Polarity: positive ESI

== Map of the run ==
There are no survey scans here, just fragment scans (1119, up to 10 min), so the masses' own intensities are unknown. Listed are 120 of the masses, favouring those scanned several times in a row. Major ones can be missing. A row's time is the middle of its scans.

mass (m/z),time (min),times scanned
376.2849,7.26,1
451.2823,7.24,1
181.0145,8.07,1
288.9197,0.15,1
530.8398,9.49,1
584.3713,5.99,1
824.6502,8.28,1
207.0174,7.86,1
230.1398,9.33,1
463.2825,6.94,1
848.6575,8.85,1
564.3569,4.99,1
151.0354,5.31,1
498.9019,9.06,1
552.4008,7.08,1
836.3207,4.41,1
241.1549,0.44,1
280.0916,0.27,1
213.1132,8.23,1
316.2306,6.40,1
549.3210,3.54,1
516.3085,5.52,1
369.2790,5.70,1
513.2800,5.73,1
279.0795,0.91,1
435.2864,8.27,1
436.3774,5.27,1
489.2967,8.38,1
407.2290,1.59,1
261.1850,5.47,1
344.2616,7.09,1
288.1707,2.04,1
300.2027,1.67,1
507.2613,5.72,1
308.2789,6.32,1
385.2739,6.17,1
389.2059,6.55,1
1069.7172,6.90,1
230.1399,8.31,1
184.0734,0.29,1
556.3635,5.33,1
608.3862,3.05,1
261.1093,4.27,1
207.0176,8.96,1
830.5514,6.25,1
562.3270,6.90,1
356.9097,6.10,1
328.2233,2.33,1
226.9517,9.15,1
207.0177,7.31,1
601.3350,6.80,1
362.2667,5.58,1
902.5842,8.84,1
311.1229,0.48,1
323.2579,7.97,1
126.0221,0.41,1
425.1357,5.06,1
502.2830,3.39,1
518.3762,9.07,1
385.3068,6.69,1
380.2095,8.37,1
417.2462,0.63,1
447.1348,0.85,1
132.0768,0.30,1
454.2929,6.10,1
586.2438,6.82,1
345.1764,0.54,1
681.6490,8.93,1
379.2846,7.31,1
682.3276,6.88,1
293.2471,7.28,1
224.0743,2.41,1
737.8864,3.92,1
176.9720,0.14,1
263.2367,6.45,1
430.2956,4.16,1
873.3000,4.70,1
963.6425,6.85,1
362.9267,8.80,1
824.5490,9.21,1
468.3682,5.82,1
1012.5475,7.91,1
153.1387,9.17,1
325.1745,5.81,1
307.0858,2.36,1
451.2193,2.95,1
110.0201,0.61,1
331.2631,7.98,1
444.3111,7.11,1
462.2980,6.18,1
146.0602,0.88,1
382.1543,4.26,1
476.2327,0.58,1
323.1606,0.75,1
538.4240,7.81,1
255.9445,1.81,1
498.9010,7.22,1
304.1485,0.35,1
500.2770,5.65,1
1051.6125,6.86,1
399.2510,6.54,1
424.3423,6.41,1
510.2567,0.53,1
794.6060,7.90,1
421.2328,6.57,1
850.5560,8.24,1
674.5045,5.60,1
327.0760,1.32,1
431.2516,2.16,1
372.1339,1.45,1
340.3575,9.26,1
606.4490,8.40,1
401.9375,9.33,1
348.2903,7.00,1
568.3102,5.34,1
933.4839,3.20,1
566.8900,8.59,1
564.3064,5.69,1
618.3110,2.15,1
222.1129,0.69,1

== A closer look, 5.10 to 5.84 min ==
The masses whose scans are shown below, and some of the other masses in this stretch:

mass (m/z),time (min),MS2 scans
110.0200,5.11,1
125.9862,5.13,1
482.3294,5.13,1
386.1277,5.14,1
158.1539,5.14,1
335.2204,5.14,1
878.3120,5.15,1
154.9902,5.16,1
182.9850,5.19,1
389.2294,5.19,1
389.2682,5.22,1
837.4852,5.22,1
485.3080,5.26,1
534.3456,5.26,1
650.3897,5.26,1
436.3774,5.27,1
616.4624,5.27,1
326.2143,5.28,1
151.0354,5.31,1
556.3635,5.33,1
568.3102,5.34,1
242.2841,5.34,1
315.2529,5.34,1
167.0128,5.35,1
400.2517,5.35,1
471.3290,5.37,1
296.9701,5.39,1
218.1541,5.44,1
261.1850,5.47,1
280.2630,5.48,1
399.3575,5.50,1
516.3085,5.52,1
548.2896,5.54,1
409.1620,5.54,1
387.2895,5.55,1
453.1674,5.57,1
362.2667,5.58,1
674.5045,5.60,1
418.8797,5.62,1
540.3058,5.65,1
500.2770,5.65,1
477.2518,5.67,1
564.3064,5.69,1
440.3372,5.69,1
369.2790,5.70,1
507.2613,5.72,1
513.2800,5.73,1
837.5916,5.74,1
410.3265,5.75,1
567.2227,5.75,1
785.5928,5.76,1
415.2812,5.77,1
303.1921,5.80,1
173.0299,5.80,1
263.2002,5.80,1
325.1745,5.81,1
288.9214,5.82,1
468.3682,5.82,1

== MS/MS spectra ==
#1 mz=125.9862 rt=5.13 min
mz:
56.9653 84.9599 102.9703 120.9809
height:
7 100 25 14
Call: Likely calcium adduct ion: CaC3H4NO2+.

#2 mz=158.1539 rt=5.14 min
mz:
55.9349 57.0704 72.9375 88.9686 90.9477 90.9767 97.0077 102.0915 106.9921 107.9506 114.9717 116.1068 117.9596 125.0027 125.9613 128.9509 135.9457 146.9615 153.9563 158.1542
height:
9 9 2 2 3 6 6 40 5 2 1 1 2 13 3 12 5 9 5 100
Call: Likely formula C9H19NO ([M+H]+, ion C9H20NO+).

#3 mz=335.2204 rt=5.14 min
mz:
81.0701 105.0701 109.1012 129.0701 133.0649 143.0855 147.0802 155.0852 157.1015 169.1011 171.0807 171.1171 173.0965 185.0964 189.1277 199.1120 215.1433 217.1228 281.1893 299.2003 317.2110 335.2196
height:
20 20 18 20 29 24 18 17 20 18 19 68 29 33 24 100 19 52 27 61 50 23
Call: Composition C20H31O4+; not identified further.
Fragment ions:
  335.2196 C20H31O4+ precursor
  317.2110 C20H29O3+ loss of H2O
  299.2003 C20H27O2+ loss of 2 H2O
  281.1893 C20H25O+ loss of 3 H2O
  217.1228 C14H17O2+
  215.1433 C15H19O+
  189.1277 C13H17O+
  173.0965 C12H13O+
  171.1171 C13H15+
  171.0807 C12H11O+
  169.1011 C13H13+
  157.1015 C12H13+
  155.0852 C12H11+
  147.0802 C10H11O+
  143.0855 C11H11+
  133.0649 C9H9O+
  129.0701 C10H9+
  109.1012 C8H13+
  105.0701 C8H9+
  81.0701 C6H9+

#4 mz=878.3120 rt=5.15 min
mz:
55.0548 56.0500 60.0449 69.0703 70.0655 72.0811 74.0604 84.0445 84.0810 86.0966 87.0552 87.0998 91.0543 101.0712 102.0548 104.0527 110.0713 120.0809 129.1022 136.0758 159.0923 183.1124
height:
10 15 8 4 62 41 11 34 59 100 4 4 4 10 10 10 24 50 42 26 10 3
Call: Fragments with one fitting formula: 159.0923 C10H11N2+, 136.0758 C8H10NO+, 129.1022 C6H13N2O+, 120.0809 C8H10N+, 110.0713 C5H8N3+, 102.0548 C4H8NO2+, 101.0712 C4H9N2O+, 86.0966 C5H12N+, 84.0810 C5H10N+, 84.0445 C4H6NO+, 74.0604 C3H8NO+, 72.0811 C4H10N+, 70.0655 C4H8N+, 60.0449 C2H6NO+, 56.0500 C3H6N+, 55.0548 C4H7+. No confident formula. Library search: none.

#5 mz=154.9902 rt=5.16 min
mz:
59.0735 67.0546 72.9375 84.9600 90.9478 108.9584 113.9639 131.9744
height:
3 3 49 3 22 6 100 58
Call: Reads as inorganic or metal-containing ion.

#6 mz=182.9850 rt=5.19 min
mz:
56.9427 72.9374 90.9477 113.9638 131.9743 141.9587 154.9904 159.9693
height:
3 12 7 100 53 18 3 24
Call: Reads as inorganic or metal-containing ion.

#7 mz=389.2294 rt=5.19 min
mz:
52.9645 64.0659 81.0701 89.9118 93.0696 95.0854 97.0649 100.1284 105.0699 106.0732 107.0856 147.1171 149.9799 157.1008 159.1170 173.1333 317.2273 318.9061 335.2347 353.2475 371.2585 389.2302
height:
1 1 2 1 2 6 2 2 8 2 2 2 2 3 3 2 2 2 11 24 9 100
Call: Likely formula C21H34O5 ([M+Na]+, ion C21H34NaO5+).

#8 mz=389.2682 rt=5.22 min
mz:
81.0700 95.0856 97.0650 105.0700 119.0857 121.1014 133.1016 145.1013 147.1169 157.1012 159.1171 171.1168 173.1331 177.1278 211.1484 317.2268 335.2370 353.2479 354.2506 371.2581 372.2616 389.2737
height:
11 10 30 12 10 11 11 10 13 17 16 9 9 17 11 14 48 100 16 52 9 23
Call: Likely 7alpha-hydroxy-3-oxochol-4-en-24-oate, CC(CCC(=O)O)C1CCC2C3C(O)CC4=CC(=O)CCC4(C)C3CCC12C or a close isomer (C24H36O4, [M+H]+). Likely class: Steroids and steroid derivatives.
Ranked candidates for C24H36O4 [M+H]+:
  7alpha-hydroxy-3-oxochol-4-en-24-oate, CC(CCC(=O)O)C1CCC2C3C(O)CC4=CC(=O)CCC4(C)C3CCC12C (0.43)
  6beta-Hydroxy-3-oxochol-4-en-24-oic Acid, CC(CCC(=O)O)C1CCC2C3CC(O)C4=CC(=O)CCC4(C)C3CCC12C (0.05)
  CC(CCC(=O)O)C1CCC2C3CCC4=CC(=O)CCC4(C)C3(O)CCC12C (0.04)
  something else (0.48)
Fragment ions:
  389.2737 C24H37O4+ precursor
  371.2581 C24H35O3+ loss of H2O
  353.2479 C24H33O2+ loss of 2 H2O
  335.2370 C24H31O+ loss of 3 H2O
  317.2268 C24H29+
  211.1484 C16H19+
  177.1278 C12H17O+
  173.1331 C13H17+
  171.1168 C13H15+
  159.1171 C12H15+
  157.1012 C12H13+
  147.1169 C11H15+
  145.1013 C11H13+
  133.1016 C10H13+
  121.1014 C9H13+
  119.0857 C9H11+
  105.0700 C8H9+
  97.0650 C6H9O+
  95.0856 C7H11+
  81.0700 C6H9+

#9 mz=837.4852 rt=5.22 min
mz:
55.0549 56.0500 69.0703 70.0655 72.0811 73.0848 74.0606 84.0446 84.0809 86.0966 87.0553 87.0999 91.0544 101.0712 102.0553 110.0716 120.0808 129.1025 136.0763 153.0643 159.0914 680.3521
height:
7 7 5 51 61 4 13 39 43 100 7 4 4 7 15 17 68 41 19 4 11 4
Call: Fragments with one fitting formula: 159.0914 C10H11N2+, 136.0763 C8H10NO+, 129.1025 C6H13N2O+, 120.0808 C8H10N+, 110.0716 C5H8N3+, 102.0553 C4H8NO2+, 101.0712 C4H9N2O+, 87.0553 C3H7N2O+, 86.0966 C5H12N+, 84.0809 C5H10N+, 84.0446 C4H6NO+, 74.0606 C3H8NO+, 72.0811 C4H10N+, 70.0655 C4H8N+, 69.0703 C5H9+, 56.0500 C3H6N+, 55.0549 C4H7+. No confident formula. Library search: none.

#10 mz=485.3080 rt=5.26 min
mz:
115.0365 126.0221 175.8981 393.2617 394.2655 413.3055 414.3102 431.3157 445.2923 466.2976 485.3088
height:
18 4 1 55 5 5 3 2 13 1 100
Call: Likely formula C24H46O8 ([M+Na]+, ion C24H46NaO8+). A better scan would help confirm this.
Fragment ions:
  485.3088 C24H46NaO8+ precursor
  393.2617 C21H38NaO5+ loss of C3H8O3
  115.0365 C3H8NaO3+

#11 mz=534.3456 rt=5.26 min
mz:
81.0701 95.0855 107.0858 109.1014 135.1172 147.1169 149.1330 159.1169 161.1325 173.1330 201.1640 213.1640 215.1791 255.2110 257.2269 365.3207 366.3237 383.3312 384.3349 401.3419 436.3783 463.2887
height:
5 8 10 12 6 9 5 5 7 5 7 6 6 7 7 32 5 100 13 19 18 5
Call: Composition C27H52NO7S+; not identified further. A better scan would help confirm this.

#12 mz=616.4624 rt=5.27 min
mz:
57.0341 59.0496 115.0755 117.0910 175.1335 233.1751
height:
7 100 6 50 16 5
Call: [M+NH4]+ of C30H62O11; best candidate, uncertain: PPG (10), CC(O)COC(C)COC(C)COC(C)COC(C)COC(C)COC(C)COC(C)COC(C)COC(C)CO. Likely class: Organooxygen compounds.
Ranked candidates for C30H62O11 [M+NH4]+:
  PPG (10), CC(O)COC(C)COC(C)COC(C)COC(C)COC(C)COC(C)COC(C)COC(C)COC(C)CO (0.68)
  CC(O)COC(C)COC(C)COC(C)COC(C)COCC(C)OCC(C)OCC(C)OCC(C)OCC(C)O (0.06)
  something else (0.26)
Fragment ions:
  233.1751 C12H25O4+
  175.1335 C9H19O3+
  117.0910 C6H13O2+
  115.0755 C6H11O2+
  59.0496 C3H7O+
  57.0341 C3H5O+

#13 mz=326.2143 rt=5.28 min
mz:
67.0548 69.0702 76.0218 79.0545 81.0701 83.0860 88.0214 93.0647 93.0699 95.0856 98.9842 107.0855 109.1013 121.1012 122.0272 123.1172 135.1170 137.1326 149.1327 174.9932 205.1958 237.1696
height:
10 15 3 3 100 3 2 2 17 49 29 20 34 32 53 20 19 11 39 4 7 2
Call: Likely S-farnesylcysteine, CC(C)=CCCC(C)=CCCC(C)=CCSCC(N)C(=O)O (C18H31NO2S, [M+H]+). Likely class: Prenol lipids.
Ranked candidates for C18H31NO2S [M+H]+:
  S-farnesylcysteine, CC(C)=CCCC(C)=CCCC(C)=CCSCC(N)C(=O)O (0.70)
  CC(C)=CCCC(C)=CCCC(C)=CCNC(CS)C(=O)O (0.08)
  something else (0.22)
Fragment ions:
  205.1958 C15H25+ (piece *CC=C(C)CCC=C(C)CCC=C(C)C)
  149.1327 C11H17+
  137.1326 C10H17+ (piece *CC=C(C)CCC=C(C)C)
  135.1170 C10H15+
  123.1172 C9H15+ (piece *C=C(C)CCC=C(C)C)
  122.0272 C3H8NO2S+
  121.1012 C9H13+
  109.1013 C8H13+
  107.0855 C8H11+
  95.0856 C7H11+
  93.0699 C7H9+
  81.0701 C6H9+
  69.0702 C5H9+ (piece *CC=C(C)C)
  67.0548 C5H7+

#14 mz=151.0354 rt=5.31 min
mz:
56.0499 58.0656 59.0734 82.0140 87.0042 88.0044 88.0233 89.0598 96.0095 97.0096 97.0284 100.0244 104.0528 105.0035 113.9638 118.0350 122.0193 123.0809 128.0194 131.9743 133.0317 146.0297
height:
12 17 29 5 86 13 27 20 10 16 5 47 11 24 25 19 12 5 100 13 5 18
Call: Likely magnesium adduct ion: MgC5H7N2O2+.

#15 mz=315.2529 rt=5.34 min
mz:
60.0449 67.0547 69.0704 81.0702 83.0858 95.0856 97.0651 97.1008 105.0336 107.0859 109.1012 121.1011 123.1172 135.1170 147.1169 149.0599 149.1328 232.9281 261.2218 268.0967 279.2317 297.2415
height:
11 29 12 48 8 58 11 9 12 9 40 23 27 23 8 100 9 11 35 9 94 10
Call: Composition C18H35O4+; not identified further.
Fragment ions:
  297.2415 C18H33O3+ loss of H2O
  279.2317 C18H31O2+ loss of 2 H2O
  261.2218 C18H29O+ loss of 3 H2O
  149.1328 C11H17+
  147.1169 C11H15+
  135.1170 C10H15+
  123.1172 C9H15+
  121.1011 C9H13+
  109.1012 C8H13+
  107.0859 C8H11+
  105.0336 C7H5O+
  97.1008 C7H13+
  97.0651 C6H9O+
  95.0856 C7H11+
  83.0858 C6H11+
  81.0702 C6H9+
  69.0704 C5H9+
  67.0547 C5H7+

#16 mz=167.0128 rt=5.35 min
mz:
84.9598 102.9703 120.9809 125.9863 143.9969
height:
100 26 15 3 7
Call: Reads as inorganic or metal-containing ion.

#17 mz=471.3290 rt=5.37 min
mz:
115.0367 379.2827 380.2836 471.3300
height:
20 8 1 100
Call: Tentative composition C24H48NaO7+.
Fragment ions:
  471.3300 C24H48NaO7+ precursor
  379.2827 C21H40NaO4+ loss of C3H8O3
  115.0367 C3H8NaO3+

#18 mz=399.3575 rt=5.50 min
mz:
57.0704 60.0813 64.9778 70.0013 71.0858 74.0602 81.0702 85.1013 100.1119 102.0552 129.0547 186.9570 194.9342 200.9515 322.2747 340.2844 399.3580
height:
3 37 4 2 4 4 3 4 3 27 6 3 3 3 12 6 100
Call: Tentative composition C23H47N2O3+. Another ion of the same compound would help confirm this.
Fragment ions:
  399.3580 C23H47N2O3+ precursor
  340.2844 C20H38NO3+ loss of C3H9N
  322.2747 C20H36NO2+
  129.0547 C6H9O3+
  102.0552 C4H8NO2+
  100.1119 C6H14N+
  85.1013 C6H13+
  81.0702 C6H9+
  74.0602 C3H8NO+
  71.0858 C5H11+
  60.0813 C3H10N+
  57.0704 C4H9+

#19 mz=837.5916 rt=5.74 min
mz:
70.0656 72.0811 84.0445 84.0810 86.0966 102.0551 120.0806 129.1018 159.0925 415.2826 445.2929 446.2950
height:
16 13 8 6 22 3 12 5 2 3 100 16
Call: Fragments with one fitting formula: 120.0806 C8H10N+, 86.0966 C5H12N+, 84.0810 C5H10N+, 84.0445 C4H6NO+, 72.0811 C4H10N+, 70.0656 C4H8N+. No confident formula. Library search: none.

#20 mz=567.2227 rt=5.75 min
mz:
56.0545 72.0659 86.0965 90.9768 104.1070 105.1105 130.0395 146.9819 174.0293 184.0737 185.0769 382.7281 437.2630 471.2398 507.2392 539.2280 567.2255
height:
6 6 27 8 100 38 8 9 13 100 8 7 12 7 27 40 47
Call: Neutral losses: CO to 539.2280. Fragments with one fitting formula: 130.0395 C7H4N3+, 104.1070 C5H14NO+, 86.0965 C5H12N+. No confident formula. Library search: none.

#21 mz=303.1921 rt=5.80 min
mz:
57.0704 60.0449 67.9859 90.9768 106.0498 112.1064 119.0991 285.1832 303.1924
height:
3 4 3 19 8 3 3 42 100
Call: Tentative composition C17H28NaO3+. A better scan would help confirm this.
Fragment ions:
  303.1924 C17H28NaO3+ precursor
  285.1832 C17H26NaO2+ loss of H2O
  57.0704 C4H9+

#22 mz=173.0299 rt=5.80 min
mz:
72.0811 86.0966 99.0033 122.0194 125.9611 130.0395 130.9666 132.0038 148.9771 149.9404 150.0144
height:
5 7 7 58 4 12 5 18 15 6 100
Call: No confident formula. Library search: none.

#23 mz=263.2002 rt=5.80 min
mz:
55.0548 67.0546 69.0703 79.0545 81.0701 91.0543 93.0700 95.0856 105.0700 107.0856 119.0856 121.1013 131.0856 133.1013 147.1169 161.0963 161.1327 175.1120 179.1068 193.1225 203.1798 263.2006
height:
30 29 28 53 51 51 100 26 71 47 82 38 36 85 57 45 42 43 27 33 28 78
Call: Tentatively the lipid FA 17:3;O (C17H28O3, [M+H-H2O]+).
Fragment ions:
  263.2006 C17H27O2+ precursor
  203.1798 C15H23+ loss of C2H4O2
  193.1225 C12H17O2+ loss of C5H10
  179.1068 C11H15O2+ loss of C6H12
  175.1120 C12H15O+ loss of C5H12O
  161.1327 C12H17+
  161.0963 C11H13O+
  147.1169 C11H15+
  133.1013 C10H13+
  131.0856 C10H11+
  121.1013 C9H13+
  119.0856 C9H11+
  107.0856 C8H11+
  105.0700 C8H9+
  95.0856 C7H11+
  93.0700 C7H9+
  91.0543 C7H7+
  81.0701 C6H9+
  79.0545 C6H7+
  69.0703 C5H9+
  67.0546 C5H7+
  55.0548 C4H7+

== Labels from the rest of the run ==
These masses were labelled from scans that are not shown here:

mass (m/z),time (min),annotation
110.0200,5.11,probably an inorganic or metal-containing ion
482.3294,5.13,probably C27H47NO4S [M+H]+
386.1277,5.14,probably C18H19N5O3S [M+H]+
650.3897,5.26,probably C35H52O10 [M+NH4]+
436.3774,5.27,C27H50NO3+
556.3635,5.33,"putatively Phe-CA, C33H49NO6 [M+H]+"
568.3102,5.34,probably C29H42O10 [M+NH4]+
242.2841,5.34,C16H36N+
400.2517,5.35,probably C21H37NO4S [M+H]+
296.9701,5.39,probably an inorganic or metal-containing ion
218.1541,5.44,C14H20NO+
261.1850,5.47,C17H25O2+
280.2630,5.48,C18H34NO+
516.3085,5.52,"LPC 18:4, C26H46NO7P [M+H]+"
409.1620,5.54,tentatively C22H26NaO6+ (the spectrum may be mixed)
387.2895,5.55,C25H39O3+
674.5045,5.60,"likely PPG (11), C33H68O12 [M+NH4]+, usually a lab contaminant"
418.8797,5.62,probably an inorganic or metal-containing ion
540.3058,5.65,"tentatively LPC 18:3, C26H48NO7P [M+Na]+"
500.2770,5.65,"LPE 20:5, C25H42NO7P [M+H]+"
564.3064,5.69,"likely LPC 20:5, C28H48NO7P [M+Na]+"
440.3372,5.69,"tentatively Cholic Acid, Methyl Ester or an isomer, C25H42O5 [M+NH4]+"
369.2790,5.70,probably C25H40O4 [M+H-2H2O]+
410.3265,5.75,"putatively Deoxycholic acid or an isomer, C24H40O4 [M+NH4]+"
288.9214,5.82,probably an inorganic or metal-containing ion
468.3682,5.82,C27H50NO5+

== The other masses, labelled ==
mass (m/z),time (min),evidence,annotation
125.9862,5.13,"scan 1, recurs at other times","probably a calcium adduct ion (perhaps background, or a peak's tail)"
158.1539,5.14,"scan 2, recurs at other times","probably C9H19NO [M+H]+ (perhaps background, or a peak's tail)"
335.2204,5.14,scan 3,C20H31O4+
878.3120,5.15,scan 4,no label
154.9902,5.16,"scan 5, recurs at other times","probably an inorganic or metal-containing ion (perhaps background, or a peak's tail)"
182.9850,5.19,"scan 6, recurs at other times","probably an inorganic or metal-containing ion (perhaps background, or a peak's tail)"
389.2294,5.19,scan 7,probably C21H34O5 [M+Na]+
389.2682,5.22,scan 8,"likely 7alpha-hydroxy-3-oxochol-4-en-24-oate or an isomer, C24H36O4 [M+H]+"
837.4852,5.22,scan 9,no label
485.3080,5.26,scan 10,probably C24H46O8 [M+Na]+
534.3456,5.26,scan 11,probably C27H52NO7S+
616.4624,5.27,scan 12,"tentatively PPG (10), C30H62O11 [M+NH4]+, usually a lab contaminant"
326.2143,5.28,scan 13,"likely S-farnesylcysteine, C18H31NO2S [M+H]+"
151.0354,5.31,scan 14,probably a magnesium adduct ion
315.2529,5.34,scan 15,C18H35O4+
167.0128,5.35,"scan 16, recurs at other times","probably an inorganic or metal-containing ion (perhaps background, or a peak's tail)"
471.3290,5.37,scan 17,tentatively C24H48NaO7+
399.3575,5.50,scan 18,tentatively C23H47N2O3+
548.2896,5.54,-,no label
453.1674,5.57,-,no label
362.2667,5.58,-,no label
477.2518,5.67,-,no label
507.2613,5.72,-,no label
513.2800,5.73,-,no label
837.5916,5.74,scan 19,no label
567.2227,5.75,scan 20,no label
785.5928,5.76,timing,probably [2M+H]+ of the molecule that gives 410.3265 (putatively Deoxycholic acid or an isomer)
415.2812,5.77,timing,probably [M+Na]+ of the molecule that gives 410.3265 (putatively Deoxycholic acid or an isomer)
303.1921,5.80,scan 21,tentatively C17H28NaO3+
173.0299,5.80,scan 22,no label
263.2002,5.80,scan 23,"tentatively FA 17:3;O, C17H28O3 [M+H-H2O]+"
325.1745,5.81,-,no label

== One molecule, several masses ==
- At 5.75 min, 3 masses probably come from one molecule, putatively Deoxycholic acid or an isomer (C24H40O4): 410.3265 [M+NH4]+, 415.2812 [M+Na]+ and 785.5928 [2M+H]+.